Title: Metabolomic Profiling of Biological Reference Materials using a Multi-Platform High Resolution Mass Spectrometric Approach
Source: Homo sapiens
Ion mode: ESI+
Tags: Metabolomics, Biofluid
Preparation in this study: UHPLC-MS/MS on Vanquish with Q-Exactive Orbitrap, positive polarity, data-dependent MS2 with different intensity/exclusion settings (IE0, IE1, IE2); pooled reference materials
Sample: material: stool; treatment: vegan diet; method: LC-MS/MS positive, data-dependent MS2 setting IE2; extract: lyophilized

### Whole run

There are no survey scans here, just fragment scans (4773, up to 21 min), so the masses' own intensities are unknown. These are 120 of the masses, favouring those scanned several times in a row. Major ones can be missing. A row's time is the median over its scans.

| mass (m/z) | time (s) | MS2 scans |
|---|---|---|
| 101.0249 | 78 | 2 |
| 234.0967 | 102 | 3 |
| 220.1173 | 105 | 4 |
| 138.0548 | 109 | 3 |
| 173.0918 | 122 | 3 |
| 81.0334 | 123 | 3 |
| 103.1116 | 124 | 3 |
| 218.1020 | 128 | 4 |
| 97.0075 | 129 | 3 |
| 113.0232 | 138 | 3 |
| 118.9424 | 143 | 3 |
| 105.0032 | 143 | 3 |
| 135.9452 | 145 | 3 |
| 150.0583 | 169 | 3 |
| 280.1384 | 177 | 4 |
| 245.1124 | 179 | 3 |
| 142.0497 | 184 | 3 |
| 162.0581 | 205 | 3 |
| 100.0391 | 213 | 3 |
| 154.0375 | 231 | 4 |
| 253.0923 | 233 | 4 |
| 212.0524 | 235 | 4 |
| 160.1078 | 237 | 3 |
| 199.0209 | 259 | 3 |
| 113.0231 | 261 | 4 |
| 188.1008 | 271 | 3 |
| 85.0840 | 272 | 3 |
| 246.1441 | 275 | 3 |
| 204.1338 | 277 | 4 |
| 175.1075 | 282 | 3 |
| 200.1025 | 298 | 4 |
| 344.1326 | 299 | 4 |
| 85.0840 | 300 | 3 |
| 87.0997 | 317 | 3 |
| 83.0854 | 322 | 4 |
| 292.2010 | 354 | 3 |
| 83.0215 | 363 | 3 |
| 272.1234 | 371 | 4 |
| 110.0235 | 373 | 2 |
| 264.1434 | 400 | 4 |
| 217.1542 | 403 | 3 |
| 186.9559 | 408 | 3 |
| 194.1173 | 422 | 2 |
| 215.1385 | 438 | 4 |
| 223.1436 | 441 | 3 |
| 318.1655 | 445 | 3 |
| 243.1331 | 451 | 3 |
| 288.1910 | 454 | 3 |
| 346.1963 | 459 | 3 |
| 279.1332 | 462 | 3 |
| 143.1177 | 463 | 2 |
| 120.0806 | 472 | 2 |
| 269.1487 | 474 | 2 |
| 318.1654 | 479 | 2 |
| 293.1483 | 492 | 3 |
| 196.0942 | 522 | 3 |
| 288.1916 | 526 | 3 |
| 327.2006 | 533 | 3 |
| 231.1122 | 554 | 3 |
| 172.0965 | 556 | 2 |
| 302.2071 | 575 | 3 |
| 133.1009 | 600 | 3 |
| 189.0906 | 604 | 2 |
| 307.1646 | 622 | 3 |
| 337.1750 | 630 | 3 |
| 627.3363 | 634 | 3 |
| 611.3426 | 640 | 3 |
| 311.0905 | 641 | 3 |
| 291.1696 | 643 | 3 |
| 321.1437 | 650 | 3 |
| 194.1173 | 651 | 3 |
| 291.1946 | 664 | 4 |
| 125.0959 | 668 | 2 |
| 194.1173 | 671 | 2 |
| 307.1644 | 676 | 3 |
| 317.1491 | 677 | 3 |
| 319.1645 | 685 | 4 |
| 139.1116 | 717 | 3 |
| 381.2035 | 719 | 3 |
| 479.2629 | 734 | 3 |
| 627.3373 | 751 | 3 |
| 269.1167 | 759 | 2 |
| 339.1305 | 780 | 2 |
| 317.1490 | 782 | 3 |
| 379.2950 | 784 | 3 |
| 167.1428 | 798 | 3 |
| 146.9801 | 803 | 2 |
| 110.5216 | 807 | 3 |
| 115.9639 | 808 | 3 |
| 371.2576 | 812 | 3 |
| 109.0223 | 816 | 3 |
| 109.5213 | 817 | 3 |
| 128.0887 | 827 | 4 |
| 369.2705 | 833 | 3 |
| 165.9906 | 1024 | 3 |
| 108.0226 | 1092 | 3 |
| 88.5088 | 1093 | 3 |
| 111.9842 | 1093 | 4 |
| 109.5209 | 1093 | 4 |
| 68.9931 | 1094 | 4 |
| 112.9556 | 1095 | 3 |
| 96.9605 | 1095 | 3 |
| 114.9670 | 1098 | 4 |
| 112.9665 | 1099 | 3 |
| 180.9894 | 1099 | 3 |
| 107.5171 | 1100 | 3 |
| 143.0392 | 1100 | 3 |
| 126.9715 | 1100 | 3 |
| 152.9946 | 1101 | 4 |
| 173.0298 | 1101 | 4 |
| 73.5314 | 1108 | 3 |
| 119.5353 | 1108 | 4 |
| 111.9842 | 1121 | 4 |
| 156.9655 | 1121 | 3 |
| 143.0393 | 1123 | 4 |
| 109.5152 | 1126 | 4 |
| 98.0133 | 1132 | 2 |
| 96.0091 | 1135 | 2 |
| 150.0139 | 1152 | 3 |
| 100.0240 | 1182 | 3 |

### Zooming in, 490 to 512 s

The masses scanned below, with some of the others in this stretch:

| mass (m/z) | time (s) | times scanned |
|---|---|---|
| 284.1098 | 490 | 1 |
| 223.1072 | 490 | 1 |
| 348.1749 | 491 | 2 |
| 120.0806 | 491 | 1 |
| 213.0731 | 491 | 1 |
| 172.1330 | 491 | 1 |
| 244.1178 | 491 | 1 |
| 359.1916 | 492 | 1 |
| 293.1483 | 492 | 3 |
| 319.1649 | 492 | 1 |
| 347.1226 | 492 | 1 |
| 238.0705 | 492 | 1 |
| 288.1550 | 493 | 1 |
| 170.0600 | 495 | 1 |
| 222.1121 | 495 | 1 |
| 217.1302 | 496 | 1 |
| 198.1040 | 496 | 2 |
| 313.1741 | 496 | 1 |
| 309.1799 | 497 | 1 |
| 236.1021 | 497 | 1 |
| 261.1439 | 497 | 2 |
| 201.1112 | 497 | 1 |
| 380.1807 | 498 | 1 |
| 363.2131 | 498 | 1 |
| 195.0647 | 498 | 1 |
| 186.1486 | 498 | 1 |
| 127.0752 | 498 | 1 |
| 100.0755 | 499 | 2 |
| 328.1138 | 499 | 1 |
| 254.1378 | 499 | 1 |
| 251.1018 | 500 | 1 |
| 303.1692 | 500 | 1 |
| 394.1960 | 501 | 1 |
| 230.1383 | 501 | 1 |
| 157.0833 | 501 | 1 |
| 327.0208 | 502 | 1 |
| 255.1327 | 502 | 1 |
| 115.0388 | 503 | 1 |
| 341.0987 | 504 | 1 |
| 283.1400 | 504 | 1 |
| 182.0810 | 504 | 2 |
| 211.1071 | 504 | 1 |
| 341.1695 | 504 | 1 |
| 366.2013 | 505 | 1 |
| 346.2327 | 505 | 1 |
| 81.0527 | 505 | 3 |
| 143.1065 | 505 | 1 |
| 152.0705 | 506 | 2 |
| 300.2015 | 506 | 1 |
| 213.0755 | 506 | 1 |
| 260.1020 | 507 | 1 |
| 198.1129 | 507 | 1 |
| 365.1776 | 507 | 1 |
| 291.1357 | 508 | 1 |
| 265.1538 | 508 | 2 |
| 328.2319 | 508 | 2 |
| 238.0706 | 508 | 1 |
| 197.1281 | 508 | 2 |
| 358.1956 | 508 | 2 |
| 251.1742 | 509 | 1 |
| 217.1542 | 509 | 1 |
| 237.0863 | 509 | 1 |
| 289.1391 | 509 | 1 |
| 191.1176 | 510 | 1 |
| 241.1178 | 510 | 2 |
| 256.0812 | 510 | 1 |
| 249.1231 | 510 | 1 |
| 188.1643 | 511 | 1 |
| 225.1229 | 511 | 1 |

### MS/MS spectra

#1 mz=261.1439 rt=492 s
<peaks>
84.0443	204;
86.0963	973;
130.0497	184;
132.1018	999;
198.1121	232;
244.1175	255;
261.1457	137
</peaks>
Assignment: [M+H]+, C11H20N2O5, C(C)(C)CC(NC(=O)CCC(N)C(=O)O)C(=O)O, gamma-Glutamylleucine [level 2] Regioisomers cannot be ruled out by MS2. Class: Carboxylic acids and derivatives.
Assigned peaks: 84.0443 C4H6NO+; 86.0963 C5H12N+; 130.0497 C5H8NO3+; 132.1018 C6H14NO2+; 198.1121 C10H16NO3+ loss of CH5NO2; 244.1175 C11H18NO5+ loss of NH3; 261.1457 precursor

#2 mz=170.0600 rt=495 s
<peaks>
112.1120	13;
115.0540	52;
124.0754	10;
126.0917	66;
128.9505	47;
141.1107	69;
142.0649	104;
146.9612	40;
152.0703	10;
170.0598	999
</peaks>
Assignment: Ion formula C11H8NO+; adduct and structure open. May be an in-source fragment.

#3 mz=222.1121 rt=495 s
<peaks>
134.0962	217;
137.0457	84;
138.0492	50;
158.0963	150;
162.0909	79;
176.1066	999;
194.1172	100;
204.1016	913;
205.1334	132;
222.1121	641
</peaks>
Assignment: C12H16NO3+; most likely C12H15NO3 as [M+H]+. No structure assigned.
Assigned peaks: 134.0962 C9H12N+ loss of C3H4O3; 158.0963 C11H12N+ loss of CH2O2 + H2O; 162.0909 C10H12NO+ loss of C2H4O2; 176.1066 C11H14NO+ loss of CH2O2; 194.1172 C11H16NO2+ loss of CO; 204.1016 C12H14NO2+ loss of H2O; 222.1121 precursor

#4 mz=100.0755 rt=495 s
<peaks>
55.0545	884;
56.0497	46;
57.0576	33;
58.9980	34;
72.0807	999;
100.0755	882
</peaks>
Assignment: Ion formula C5H10NO+; adduct and structure open.
Assigned peaks: 55.0545 C4H7+ loss of CH3NO; 56.0497 C3H6N+ loss of C2H4O; 72.0807 C4H10N+ loss of CO; 100.0755 precursor

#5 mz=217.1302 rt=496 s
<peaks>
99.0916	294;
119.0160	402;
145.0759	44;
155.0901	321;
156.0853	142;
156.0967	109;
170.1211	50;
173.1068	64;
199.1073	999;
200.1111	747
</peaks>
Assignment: By mass alone: 173.1068 C11H13N2+, 99.0916 C5H11N2+. No formula scored well. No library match.

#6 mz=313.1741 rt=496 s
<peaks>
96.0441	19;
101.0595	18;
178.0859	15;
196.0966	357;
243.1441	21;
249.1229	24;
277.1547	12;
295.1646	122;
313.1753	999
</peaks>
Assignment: Mass differences fit H2O to 295.1646. Formula candidates: C15H25N2O5+ 0.79. If right, neutral C15H24N2O5, [M+H]+. If C15H25N2O5+: assigned ions: 295.1646 C15H23N2O4+, 249.1229 C13H17N2O3+, 196.0966 C10H14NO3+, 178.0859 C10H12NO2+, 101.0595 C5H9O2+, 96.0441 C5H6NO+. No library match.

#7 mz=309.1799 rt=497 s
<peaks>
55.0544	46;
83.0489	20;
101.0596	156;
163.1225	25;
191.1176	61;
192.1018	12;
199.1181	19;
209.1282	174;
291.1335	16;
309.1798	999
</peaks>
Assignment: Ion formula C16H25N2O4+; adduct and structure open.
Assigned peaks: 55.0544 C4H7+; 83.0489 C5H7O+; 101.0596 C5H9O2+; 163.1225 C10H15N2+; 191.1176 C11H15N2O+; 192.1018 C11H14NO2+; 209.1282 C11H17N2O2+; 309.1798 precursor

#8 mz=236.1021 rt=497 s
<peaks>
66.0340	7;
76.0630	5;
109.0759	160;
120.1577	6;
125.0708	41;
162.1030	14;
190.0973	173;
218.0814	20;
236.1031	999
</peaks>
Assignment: Tentative composition C11H14N3O3+.
Assigned peaks: 66.0340 C4H4N+; 109.0759 C6H9N2+; 125.0708 C6H9N2O+; 162.1030 C9H12N3+ loss of C2H2O3; 190.0973 C10H12N3O+ loss of CH2O2; 236.1031 precursor

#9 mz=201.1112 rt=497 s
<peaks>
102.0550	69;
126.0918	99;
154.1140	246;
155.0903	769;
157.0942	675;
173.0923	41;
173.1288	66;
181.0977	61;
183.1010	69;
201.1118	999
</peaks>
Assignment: Tentative composition C10H17O4+. May be an in-source fragment. Some main peaks are unassigned, so the spectrum may be mixed.

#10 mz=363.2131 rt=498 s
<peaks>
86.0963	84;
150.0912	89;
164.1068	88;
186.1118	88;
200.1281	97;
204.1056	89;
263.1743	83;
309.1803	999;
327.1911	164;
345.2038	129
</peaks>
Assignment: C16H31N2O7+; most likely C16H30N2O7 as [M+H]+. No structure assigned.
Assigned peaks: 86.0963 C5H12N+; 150.0912 C9H12NO+; 164.1068 C10H14NO+; 186.1118 C9H16NO3+; 200.1281 C10H18NO3+; 263.1743 C15H23N2O2+; 309.1803 C16H25N2O4+ loss of 3 H2O; 327.1911 C16H27N2O5+ loss of 2 H2O

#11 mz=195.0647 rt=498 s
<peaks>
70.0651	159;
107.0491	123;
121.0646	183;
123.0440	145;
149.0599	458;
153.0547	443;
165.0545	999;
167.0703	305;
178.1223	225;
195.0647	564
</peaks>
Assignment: Formula C10H10O4 ([M+H]+), rings plus double bonds: 6. No structure assigned.
Assigned peaks: 107.0491 C7H7O+ loss of C3H4O3; 121.0646 C8H9O+ loss of C2H2O3; 123.0440 C7H7O2+ loss of C3H4O2; 149.0599 C9H9O2+ loss of CH2O2; 153.0547 C8H9O3+ loss of C2H2O; 165.0545 C9H9O3+ loss of CH2O; 167.0703 C9H11O3+ loss of CO; 195.0647 precursor

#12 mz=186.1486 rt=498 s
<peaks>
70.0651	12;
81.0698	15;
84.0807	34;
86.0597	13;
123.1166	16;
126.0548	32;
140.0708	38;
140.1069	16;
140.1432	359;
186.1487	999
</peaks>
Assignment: C10H20NO2+; most likely C10H19NO2 as [M+H]+. No structure assigned. Class: Carboxylic acids and derivatives.
Assigned peaks: 81.0698 C6H9+; 84.0807 C5H10N+; 123.1166 C9H15+ loss of CH5NO2; 140.1069 C8H14NO+ loss of C2H6O; 140.1432 C9H18N+ loss of CH2O2; 186.1487 precursor

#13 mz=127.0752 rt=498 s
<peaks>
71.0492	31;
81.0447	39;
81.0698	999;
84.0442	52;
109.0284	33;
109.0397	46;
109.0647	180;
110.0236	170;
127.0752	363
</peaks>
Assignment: Ion formula C7H11O2+; adduct and structure open.
Assigned peaks: 81.0698 C6H9+ loss of CH2O2; 109.0647 C7H9O+ loss of H2O; 127.0752 precursor

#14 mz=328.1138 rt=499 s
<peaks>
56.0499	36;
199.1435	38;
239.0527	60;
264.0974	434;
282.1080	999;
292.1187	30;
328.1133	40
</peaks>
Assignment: Mass differences fit CH2O2 to 282.1080, CH2O2 + H2O to 264.0974. Formula candidates: C13H18N3O7+ 0.74. If right, neutral C13H17N3O7, [M+H]+. If C13H18N3O7+: assigned product ions: 282.1080 C12H16N3O5+, 264.0974 C12H14N3O4+. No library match.

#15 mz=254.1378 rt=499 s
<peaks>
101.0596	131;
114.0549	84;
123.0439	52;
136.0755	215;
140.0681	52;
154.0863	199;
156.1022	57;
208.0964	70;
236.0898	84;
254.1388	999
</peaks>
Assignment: Tentative composition C13H20NO4+.
Assigned peaks: 101.0596 C5H9O2+; 114.0549 C5H8NO2+; 123.0439 C7H7O2+; 136.0755 C8H10NO+; 154.0863 C8H12NO2+; 156.1022 C8H14NO2+ loss of C5H6O2; 208.0964 C11H14NO3+ loss of C2H6O; 254.1388 precursor

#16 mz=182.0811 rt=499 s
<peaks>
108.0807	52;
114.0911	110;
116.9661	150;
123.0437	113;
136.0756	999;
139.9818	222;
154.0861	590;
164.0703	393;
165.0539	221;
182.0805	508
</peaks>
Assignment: Ion formula C9H12NO3+; adduct and structure open. Class: Carboxylic acids and derivatives.
Assigned peaks: 108.0807 C7H10N+ loss of C2H2O3; 123.0437 C7H7O2+ loss of C2H5NO; 136.0756 C8H10NO+ loss of CH2O2; 154.0861 C8H12NO2+ loss of CO; 164.0703 C9H10NO2+ loss of H2O; 165.0539 C9H9O3+ loss of NH3; 182.0805 precursor

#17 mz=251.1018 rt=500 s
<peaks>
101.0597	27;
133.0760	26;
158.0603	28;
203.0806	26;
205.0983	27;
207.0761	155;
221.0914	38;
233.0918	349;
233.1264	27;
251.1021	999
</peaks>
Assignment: Ion formula C12H15N2O4+; adduct and structure open.
Assigned peaks: 101.0597 C5H9O2+; 133.0760 C8H9N2+; 158.0603 C10H8NO+ loss of C2H7NO3; 203.0806 C11H11N2O2+ loss of CH4O2; 207.0761 C10H11N2O3+ loss of C2H4O; 221.0914 C11H13N2O3+ loss of CH2O; 233.0918 C12H13N2O3+ loss of H2O; 251.1021 precursor

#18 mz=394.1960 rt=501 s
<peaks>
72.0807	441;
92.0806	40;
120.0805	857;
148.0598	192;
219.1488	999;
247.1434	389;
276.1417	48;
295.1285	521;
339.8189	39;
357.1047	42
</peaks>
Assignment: Tentatively Val-Phe-Glu, CC(C)C(N)C(=O)NC(Cc1ccccc1)C(=O)NC(CCC(=O)O)C(=O)O or a related isomer (C19H27N3O6, [M+H]+).
Assigned peaks: 72.0807 C4H10N+; 120.0805 C8H10N+; 148.0598 C5H10NO4+; 219.1488 C13H19N2O+; 247.1434 C14H19N2O2+; 295.1285 C14H19N2O5+ loss of C5H9NO

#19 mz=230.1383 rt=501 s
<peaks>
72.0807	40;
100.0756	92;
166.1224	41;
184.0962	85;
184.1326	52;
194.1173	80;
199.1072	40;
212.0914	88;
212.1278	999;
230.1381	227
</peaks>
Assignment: C11H20NO4+; most likely C11H19NO4 as [M+H]+. No structure assigned.
Assigned peaks: 72.0807 C4H10N+; 100.0756 C5H10NO+; 166.1224 C10H16NO+ loss of CH2O2 + H2O; 184.0962 C9H14NO3+ loss of C2H6O; 184.1326 C10H18NO2+ loss of CH2O2; 194.1173 C11H16NO2+ loss of 2 H2O; 212.1278 C11H18NO3+ loss of H2O; 230.1381 precursor

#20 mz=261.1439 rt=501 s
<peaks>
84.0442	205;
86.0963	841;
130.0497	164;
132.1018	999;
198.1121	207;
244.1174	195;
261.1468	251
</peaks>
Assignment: gamma-Glutamylleucine, C11H20N2O5, [M+H]+, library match (level 2). SMILES CC(C)CC(NC(=O)CCC(N)C(=O)O)C(=O)O A positional isomer or stereoisomer could give the same spectrum.
Assigned peaks: 84.0442 C4H6NO+; 86.0963 C5H12N+; 130.0497 C5H8NO3+; 132.1018 C6H14NO2+; 198.1121 C10H16NO3+ loss of CH5NO2; 244.1174 C11H18NO5+ loss of NH3; 261.1468 precursor

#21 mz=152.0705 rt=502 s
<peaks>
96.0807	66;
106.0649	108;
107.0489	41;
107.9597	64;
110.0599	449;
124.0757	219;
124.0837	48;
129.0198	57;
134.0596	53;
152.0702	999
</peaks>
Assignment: Ion formula C8H10NO2+; adduct and structure open.
Assigned peaks: 96.0807 C6H10N+ loss of C2O2; 106.0649 C7H8N+ loss of CH2O2; 107.0489 C7H7O+ loss of CH3NO; 110.0599 C6H8NO+ loss of C2H2O; 124.0757 C7H10NO+ loss of CO; 134.0596 C8H8NO+ loss of H2O; 152.0702 precursor

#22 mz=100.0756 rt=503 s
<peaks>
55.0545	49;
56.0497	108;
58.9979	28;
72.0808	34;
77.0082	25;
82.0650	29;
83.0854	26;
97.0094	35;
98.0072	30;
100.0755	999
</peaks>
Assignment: Ion formula C5H10NO+; adduct and structure open.
Assigned peaks: 55.0545 C4H7+ loss of CH3NO; 56.0497 C3H6N+ loss of C2H4O; 72.0808 C4H10N+ loss of CO; 82.0650 C5H8N+ loss of H2O; 100.0755 precursor

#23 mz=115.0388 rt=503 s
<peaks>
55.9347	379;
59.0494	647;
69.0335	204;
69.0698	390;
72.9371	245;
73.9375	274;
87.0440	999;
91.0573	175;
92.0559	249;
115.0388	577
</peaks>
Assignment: C5H7O3+; most likely C5H6O3 as [M+H]+. No structure assigned.

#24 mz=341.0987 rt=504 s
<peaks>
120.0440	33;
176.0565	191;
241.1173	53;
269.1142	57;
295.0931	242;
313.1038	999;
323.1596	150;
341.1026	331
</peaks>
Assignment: Tentatively Nc1nc2ncc(CN(C=O)c3ccc(C(=O)O)cc3)nc2c(=O)[nH]1 (C15H12N6O4, [M+H]+).
Ranked candidates for C15H12N6O4 [M+H]+: Nc1nc2ncc(CN(C=O)c3ccc(C(=O)O)cc3)nc2c(=O)[nH]1 54%; Nc1nc2ncc(CNc3ccc(C(=O)C(=O)O)cc3)nc2c(=O)[nH]1 5%; something else 41%
Assigned peaks: 176.0565 C7H6N5O+; 269.1142 C13H13N6O+ loss of C2O3; 295.0931 C14H11N6O2+ loss of CH2O2; 313.1038 C14H13N6O3+ loss of CO; 341.1026 precursor

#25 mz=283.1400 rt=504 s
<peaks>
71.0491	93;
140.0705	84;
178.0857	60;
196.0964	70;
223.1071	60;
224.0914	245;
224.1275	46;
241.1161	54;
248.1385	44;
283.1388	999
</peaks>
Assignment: By mass alone: 140.0705 C7H10NO2+, 71.0491 C4H7O+. No formula scored well. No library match.

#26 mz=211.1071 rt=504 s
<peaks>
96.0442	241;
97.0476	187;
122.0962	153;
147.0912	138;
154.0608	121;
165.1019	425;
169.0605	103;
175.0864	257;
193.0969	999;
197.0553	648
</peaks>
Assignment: Mass differences fit H2O to 193.0969, 2 H2O to 175.0864, CH2O2 to 165.1019, CH2O2 + H2O to 147.0912. By mass alone: 169.0605 C7H9N2O3+, 165.1019 C9H13N2O+, 154.0608 C6H8N3O2+, 147.0912 C9H11N2+, 122.0962 C8H12N+, 96.0442 C5H6NO+. No formula scored well. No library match.

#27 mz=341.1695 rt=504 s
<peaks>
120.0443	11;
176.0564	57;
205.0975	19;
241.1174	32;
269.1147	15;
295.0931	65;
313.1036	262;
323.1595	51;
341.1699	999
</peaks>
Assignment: Tentative composition C16H25N2O6+. A better scan would help confirm this.

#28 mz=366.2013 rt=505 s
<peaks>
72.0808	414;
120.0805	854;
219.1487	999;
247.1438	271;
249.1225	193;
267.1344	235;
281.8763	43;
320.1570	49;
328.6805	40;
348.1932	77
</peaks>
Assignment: C18H28N3O5+; most likely C18H27N3O5 as [M+H]+. No structure assigned. Class: Polypeptides.
Ranked candidates for C18H27N3O5 [M+H]+: Phe-Val-Thr, CC(C)C(NC(=O)C(N)Cc1ccccc1)C(=O)NC(C(=O)O)C(C)O 21%; Val-Phe-Thr, CC(C)C(N)C(=O)NC(Cc1ccccc1)C(=O)NC(C(=O)O)C(C)O 6%; something else 73%
Assigned peaks: 72.0808 C4H10N+; 120.0805 C8H10N+; 219.1487 C13H19N2O+; 247.1438 C14H19N2O2+; 249.1225 C13H17N2O3+; 267.1344 C13H19N2O4+ loss of C5H9NO

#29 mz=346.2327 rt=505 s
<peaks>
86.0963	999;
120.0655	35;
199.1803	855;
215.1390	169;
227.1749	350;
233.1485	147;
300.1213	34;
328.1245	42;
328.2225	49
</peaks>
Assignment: C16H32N3O5+; most likely C16H31N3O5 as [M+H]+. No structure assigned. Class: Polypeptides.
Assigned peaks: 86.0963 C5H12N+; 199.1803 C11H23N2O+; 215.1390 C10H19N2O3+; 227.1749 C12H23N2O2+; 233.1485 C10H21N2O4+; 328.2225 C16H30N3O4+ loss of H2O

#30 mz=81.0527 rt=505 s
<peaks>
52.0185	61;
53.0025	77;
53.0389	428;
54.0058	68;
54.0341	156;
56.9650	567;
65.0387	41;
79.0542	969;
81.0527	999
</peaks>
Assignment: No formula scored well. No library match.

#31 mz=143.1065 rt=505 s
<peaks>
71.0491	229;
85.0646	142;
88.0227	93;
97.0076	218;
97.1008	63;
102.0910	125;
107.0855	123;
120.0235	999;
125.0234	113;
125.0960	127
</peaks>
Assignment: Ion formula C8H15O2+; adduct and structure open.

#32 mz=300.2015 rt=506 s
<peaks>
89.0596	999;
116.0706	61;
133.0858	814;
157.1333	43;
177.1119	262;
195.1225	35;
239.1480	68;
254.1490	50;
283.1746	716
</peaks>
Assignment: Best structure, with high confidence: Hexaethylene glycol, OCCOCCOCCOCCOCCOCCO (C12H26O7, [M+NH4]+). Class: Organooxygen compounds.
Ranked candidates for C12H26O7 [M+NH4]+: Hexaethylene glycol, OCCOCCOCCOCCOCCOCCO 94%; something else 6%
Assigned peaks: 89.0596 C4H9O2+; 133.0858 C6H13O3+; 239.1480 C10H23O6+ loss of C2H7NO; 283.1746 C12H27O7+ loss of NH3

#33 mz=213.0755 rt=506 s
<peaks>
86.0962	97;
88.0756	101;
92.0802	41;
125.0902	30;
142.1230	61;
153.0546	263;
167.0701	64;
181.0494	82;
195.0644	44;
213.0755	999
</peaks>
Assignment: Mass differences fit H2O to 195.0644, CH4O to 181.0494, CH2O2 to 167.0701, C2H4O2 to 153.0546. By mass alone: 167.0701 C9H11O3+, 153.0546 C8H9O3+. No formula scored well. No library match.

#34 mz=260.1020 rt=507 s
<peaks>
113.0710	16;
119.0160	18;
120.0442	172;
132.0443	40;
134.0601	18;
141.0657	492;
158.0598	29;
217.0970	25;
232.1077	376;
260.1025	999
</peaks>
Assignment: Tentative composition C13H14N3O3+.
Assigned peaks: 120.0442 C7H6NO+; 132.0443 C8H6NO+; 141.0657 C6H9N2O2+; 158.0598 C10H8NO+; 217.0970 C12H13N2O2+ loss of HNCO; 232.1077 C12H14N3O2+ loss of CO; 260.1025 precursor

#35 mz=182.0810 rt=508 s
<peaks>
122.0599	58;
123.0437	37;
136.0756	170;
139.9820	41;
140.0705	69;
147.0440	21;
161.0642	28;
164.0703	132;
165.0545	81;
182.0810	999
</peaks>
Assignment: Ion formula C9H12NO3+; adduct and structure open.
Assigned peaks: 122.0599 C7H8NO+ loss of C2H4O2; 123.0437 C7H7O2+ loss of C2H5NO; 136.0756 C8H10NO+ loss of CH2O2; 140.0705 C7H10NO2+ loss of C2H2O; 147.0440 C9H7O2+ loss of H2O + NH3; 164.0703 C9H10NO2+ loss of H2O; 165.0545 C9H9O3+ loss of NH3; 182.0810 precursor

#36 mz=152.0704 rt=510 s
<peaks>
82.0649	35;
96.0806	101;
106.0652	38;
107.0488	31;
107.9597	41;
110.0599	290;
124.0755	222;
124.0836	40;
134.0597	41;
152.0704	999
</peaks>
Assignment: Ion formula C8H10NO2+; adduct and structure open.
Assigned peaks: 82.0649 C5H8N+ loss of C3H2O2; 96.0806 C6H10N+ loss of C2O2; 106.0652 C7H8N+ loss of CH2O2; 107.0488 C7H7O+ loss of CH3NO; 110.0599 C6H8NO+ loss of C2H2O; 124.0755 C7H10NO+ loss of CO; 134.0597 C8H8NO+ loss of H2O; 152.0704 precursor

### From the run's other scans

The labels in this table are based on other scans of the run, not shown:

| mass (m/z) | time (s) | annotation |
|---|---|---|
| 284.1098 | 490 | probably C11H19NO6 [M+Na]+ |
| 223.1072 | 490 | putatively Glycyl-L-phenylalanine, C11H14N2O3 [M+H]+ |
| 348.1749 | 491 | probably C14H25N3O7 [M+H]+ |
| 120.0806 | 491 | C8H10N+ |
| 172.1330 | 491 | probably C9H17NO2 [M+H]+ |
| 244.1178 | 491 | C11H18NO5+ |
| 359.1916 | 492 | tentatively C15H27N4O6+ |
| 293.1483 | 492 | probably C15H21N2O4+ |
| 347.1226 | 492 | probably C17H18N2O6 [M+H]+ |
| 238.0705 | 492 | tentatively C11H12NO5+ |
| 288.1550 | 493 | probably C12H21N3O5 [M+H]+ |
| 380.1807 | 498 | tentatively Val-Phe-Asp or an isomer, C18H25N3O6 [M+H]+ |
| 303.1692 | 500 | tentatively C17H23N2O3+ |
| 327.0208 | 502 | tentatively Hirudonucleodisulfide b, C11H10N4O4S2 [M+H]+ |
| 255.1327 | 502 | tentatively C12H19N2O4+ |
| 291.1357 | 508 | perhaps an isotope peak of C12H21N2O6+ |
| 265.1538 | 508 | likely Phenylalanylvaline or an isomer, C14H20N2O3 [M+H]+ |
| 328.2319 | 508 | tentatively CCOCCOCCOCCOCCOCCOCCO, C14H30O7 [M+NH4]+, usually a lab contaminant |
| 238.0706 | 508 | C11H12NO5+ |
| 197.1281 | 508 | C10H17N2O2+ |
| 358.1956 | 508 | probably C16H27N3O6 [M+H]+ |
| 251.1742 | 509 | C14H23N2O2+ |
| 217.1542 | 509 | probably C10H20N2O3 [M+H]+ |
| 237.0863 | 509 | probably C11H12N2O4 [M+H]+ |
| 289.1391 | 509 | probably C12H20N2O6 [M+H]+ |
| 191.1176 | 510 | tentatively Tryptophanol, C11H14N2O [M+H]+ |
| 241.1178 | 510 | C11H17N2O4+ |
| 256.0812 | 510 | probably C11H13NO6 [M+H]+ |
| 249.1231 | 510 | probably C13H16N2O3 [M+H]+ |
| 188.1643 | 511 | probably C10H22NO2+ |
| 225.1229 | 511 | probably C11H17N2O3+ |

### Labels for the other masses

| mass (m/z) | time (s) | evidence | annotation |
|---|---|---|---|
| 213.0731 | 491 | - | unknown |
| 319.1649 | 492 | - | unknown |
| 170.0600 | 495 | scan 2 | probably C11H8NO+ |
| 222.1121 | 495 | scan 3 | probably C12H15NO3 [M+H]+ |
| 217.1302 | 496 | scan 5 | unknown |
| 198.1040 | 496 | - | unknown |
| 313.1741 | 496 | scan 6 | unknown |
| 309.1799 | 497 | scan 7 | C16H25N2O4+ |
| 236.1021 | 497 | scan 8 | tentatively C11H14N3O3+ |
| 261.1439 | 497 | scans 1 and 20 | putatively gamma-Glutamylleucine or an isomer, C11H20N2O5 [M+H]+ |
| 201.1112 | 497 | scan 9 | tentatively C10H17O4+ (the spectrum may be mixed) |
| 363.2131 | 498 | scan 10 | probably C16H30N2O7 [M+H]+ |
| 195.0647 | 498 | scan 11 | probably C10H10O4 [M+H]+ |
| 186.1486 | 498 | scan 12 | probably C10H19NO2 [M+H]+ |
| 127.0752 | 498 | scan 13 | C7H11O2+ |
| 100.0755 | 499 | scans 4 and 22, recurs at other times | C5H10NO+ (perhaps background, or a peak's tail) |
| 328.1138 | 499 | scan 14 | unknown |
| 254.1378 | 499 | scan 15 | tentatively C13H20NO4+ |
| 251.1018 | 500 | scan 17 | C12H15N2O4+ |
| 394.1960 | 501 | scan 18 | tentatively Val-Phe-Glu or an isomer, C19H27N3O6 [M+H]+ |
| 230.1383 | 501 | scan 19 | probably C11H19NO4 [M+H]+ |
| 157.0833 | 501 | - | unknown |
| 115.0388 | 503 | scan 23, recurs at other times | probably C5H6O3 [M+H]+ (perhaps background, or a peak's tail) |
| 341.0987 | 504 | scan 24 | tentatively Nc1nc2ncc(CN(C=O)c3ccc(C(=O)O)cc3)nc2c(=O)[nH]1, C15H12N6O4 [M+H]+ |
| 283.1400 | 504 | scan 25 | unknown |
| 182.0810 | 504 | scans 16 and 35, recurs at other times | C9H12NO3+ (perhaps background, or a peak's tail) |
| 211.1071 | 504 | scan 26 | unknown |
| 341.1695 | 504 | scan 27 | tentatively C16H25N2O6+ |
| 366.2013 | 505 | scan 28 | probably C18H27N3O5 [M+H]+ |
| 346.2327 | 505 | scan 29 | probably C16H31N3O5 [M+H]+ |
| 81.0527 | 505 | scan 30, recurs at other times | unknown (perhaps background, or a peak's tail) |
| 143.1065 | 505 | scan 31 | probably C8H15O2+ |
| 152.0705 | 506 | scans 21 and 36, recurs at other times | C8H10NO2+ (perhaps background, or a peak's tail) |
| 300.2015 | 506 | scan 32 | Hexaethylene glycol, C12H26O7 [M+NH4]+, usually a lab contaminant |
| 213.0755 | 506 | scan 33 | unknown |
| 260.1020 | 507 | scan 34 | tentatively C13H14N3O3+ |
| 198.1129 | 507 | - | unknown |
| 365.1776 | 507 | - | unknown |